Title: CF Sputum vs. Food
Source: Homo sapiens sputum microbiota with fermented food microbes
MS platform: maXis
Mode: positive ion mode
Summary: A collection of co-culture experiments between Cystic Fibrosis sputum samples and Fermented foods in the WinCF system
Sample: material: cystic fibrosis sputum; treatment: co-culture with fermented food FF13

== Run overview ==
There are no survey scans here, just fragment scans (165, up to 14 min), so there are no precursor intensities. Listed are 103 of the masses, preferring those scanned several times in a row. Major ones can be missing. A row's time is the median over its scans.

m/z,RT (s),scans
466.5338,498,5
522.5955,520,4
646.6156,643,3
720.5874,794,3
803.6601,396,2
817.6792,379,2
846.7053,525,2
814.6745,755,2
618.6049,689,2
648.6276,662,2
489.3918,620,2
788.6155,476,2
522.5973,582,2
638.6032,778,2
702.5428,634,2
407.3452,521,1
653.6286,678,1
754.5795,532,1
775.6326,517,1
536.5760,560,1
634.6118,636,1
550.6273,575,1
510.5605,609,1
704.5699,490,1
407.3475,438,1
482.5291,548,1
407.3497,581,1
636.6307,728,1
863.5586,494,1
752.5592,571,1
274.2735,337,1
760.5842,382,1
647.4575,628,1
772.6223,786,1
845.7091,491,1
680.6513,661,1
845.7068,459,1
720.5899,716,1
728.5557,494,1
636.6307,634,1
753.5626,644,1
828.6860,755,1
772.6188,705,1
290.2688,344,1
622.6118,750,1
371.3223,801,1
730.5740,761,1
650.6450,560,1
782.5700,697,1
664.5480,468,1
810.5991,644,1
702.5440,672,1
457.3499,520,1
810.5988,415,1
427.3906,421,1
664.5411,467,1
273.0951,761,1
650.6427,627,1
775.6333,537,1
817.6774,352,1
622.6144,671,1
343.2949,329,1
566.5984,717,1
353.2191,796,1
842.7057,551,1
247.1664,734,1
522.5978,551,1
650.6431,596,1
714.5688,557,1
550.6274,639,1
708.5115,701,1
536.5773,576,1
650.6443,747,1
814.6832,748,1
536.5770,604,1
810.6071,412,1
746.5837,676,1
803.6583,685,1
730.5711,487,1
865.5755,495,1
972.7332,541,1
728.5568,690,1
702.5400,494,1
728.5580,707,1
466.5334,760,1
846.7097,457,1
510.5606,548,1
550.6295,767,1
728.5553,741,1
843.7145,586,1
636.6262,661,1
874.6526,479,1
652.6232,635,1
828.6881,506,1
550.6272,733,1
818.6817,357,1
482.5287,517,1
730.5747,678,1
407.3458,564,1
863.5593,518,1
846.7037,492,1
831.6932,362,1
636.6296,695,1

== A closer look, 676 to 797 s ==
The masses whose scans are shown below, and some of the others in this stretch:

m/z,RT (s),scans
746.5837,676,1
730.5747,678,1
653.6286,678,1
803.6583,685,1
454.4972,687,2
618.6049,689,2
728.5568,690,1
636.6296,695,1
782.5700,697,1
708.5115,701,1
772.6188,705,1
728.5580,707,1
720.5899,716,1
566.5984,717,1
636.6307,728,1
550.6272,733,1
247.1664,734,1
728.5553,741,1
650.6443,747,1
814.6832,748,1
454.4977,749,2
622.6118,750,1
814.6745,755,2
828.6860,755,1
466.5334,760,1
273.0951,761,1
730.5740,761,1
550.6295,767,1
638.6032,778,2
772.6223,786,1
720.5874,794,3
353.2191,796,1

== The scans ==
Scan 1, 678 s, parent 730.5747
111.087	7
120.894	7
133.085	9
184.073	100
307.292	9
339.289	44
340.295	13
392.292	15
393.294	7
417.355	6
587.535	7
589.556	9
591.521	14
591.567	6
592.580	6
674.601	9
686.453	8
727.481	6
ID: The ion is C41H81NO7P+. Likely class: Glycerophospholipids.
Fragment ions:
- 339.289 = C21H39O3+
- 392.292 = C20H43NO4P+
- 589.556 = C39H73O3+

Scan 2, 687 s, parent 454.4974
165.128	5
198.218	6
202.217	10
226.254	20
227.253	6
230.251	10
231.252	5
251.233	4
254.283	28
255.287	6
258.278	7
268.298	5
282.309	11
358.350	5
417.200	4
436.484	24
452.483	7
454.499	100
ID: The ion is C30H64NO+. A better scan would help confirm this.

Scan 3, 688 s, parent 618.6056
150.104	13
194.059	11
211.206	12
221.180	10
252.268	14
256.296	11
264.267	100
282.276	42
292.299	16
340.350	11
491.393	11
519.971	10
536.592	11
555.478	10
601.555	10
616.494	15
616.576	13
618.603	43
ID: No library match. Formula: undetermined.

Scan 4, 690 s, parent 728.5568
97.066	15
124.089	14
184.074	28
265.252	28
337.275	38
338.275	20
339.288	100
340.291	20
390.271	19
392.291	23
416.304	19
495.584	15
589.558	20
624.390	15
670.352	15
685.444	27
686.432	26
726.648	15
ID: Best ion formula, uncertain: C41H79NO7P+.

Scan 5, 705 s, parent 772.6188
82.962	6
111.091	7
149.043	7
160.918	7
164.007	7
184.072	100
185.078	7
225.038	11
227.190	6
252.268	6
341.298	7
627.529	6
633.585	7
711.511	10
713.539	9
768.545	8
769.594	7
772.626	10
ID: [M+H]+ of PC O-36:2, C44H86NO7P (rule-based lipid annotation). Sum composition; the individual chains are not resolved.
Fragment ions:
- 252.268 = C17H34N+
- 633.585 = C41H77O4+
- 772.626 = precursor

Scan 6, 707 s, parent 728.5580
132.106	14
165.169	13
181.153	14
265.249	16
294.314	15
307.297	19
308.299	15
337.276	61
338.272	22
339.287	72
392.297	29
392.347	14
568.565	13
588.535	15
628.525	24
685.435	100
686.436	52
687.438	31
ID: Best ion formula, uncertain: C41H79NO7P+.

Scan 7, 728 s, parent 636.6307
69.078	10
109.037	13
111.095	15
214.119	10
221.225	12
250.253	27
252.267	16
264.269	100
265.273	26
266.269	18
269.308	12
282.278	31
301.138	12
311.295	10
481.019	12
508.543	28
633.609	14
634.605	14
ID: Level 3: Cer 18:1;O2/23:0 | C41H81NO3 | [M+H]+.
Fragment ions:
- 250.253 = C17H32N+
- 311.295 = C20H39O2+

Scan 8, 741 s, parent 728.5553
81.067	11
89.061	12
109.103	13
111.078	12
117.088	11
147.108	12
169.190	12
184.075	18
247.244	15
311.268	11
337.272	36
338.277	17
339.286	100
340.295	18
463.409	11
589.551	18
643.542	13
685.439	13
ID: Best ion formula, uncertain: C41H79NO7P+. A better scan would help confirm this.

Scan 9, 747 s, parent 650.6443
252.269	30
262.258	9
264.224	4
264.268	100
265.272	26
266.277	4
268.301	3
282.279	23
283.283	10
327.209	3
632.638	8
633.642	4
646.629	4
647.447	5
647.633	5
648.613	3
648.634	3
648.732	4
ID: ceramide; Cer 18:1;O2/24:0; C42H83NO3; [M+H]+.
Fragment ions:
- 252.269 = C17H34N+
- 282.279 = C18H36NO+
- 632.638 = C42H82NO2+ (H2O lost)

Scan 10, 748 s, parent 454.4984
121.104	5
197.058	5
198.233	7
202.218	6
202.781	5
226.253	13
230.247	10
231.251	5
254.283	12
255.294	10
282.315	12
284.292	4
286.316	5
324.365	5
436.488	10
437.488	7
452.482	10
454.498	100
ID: Best ion formula, uncertain: C30H64NO+.

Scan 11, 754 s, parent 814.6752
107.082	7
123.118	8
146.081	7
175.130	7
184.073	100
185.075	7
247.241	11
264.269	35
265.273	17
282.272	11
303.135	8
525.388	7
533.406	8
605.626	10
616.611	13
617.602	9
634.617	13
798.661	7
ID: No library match. Formula: undetermined. Fragments with one fitting formula: 146.081 C6H12NO3+.

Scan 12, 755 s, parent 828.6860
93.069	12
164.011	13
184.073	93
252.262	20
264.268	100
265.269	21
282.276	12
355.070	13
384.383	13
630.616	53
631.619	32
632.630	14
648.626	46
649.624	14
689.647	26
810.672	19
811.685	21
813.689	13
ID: Lipid: PC O-40:2 (C48H94NO7P, [M+H]+). Only the total of carbons and double bonds is known.
Fragment ions:
- 164.011 = C4H7NO4P+
- 384.383 = C24H50NO2+
- 689.647 = C45H85O4+
- 810.672 = C48H93NO6P+ (H2O lost)

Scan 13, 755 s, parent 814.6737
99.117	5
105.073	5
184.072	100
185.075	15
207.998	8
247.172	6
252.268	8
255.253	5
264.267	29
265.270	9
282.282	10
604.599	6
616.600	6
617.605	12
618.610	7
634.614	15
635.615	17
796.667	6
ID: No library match. Formula: undetermined. Losses from the precursor: C6H12O6 to 634.614. Fragments with one fitting formula: 99.117 C7H15+.

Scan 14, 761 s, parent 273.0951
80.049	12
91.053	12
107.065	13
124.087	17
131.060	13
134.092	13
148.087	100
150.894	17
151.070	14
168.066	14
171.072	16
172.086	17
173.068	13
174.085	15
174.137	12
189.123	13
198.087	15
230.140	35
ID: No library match. Formula: undetermined. Fragments with one fitting formula: 168.066 C8H10NO3+, 148.087 C8H10N3+, 124.087 C6H10N3+, 80.049 C5H6N+.

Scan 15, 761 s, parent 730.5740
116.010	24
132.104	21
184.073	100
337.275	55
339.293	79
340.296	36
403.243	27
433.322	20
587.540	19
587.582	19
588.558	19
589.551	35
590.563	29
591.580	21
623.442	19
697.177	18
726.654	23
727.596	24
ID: The ion is C41H81NO7P+.

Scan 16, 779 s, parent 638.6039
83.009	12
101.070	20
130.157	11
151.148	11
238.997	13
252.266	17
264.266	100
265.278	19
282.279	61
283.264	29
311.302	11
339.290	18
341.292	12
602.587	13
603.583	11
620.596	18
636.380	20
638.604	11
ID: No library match. Formula: undetermined. Losses from the precursor: H2O to 620.596. Fragments with one fitting formula: 151.148 C11H19+.

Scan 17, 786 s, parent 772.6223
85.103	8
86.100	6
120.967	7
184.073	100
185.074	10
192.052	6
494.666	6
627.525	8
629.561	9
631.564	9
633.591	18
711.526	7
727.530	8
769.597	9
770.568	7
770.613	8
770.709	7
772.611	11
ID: ether phosphatidylcholine; PC O-36:2; C44H86NO7P; [M+H]+. Sum composition; the individual chains are not resolved.
Fragment ions:
- 631.564 = C41H75O4+

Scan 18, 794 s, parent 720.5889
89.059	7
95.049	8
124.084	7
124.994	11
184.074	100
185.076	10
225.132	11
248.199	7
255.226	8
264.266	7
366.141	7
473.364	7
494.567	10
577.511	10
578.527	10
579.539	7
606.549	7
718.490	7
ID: ether phosphatidylcholine; PC O-32:0; C40H82NO7P; [M+H]+. Sum composition; the individual chains are not resolved.
Fragment ions:
- 95.049 = C6H7O+
- 494.567 = C34H72N+
- 578.527 = C33H73NO4P+
- 606.549 = C38H72NO4+

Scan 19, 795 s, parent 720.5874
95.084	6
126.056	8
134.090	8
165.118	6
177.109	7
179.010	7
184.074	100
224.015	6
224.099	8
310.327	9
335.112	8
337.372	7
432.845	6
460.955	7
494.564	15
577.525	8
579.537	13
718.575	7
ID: ether phosphatidylcholine; PC O-32:0; C40H82NO7P; [M+H]+.
Fragment ions:
- 126.056 = C6H8NO2+
- 179.010 = C5H8O5P+
- 494.564 = C34H72N+
- 579.537 = C37H71O4+

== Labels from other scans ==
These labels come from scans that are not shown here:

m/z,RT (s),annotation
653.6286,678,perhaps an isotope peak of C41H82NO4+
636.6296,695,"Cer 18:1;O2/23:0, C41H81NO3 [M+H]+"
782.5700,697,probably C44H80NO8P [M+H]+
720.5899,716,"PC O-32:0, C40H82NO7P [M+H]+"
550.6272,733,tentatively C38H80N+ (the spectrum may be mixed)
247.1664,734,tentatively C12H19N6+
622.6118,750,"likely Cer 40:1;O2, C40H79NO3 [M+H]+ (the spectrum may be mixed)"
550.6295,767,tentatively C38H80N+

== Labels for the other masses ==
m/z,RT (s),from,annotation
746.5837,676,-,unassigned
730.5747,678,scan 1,C41H81NO7P+
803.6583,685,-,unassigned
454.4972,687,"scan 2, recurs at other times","probably C30H64NO+ (perhaps background, or a peak's tail)"
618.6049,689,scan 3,unassigned
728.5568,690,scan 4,tentatively C41H79NO7P+
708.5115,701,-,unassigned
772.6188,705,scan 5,"PC O-36:2, C44H86NO7P [M+H]+"
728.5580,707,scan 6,tentatively C41H79NO7P+
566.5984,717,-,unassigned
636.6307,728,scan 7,"Cer 18:1;O2/23:0, C41H81NO3 [M+H]+"
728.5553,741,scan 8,tentatively C41H79NO7P+
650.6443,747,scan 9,"Cer 18:1;O2/24:0, C42H83NO3 [M+H]+"
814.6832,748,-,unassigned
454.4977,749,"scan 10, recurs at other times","tentatively C30H64NO+ (perhaps background, or a peak's tail)"
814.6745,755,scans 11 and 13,unassigned
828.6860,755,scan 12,"PC O-40:2, C48H94NO7P [M+H]+"
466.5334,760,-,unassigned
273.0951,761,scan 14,unassigned
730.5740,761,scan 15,probably C41H81NO7P+
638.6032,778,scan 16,unassigned
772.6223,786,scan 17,"PC O-36:2, C44H86NO7P [M+H]+"
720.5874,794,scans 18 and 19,"PC O-32:0, C40H82NO7P [M+H]+"
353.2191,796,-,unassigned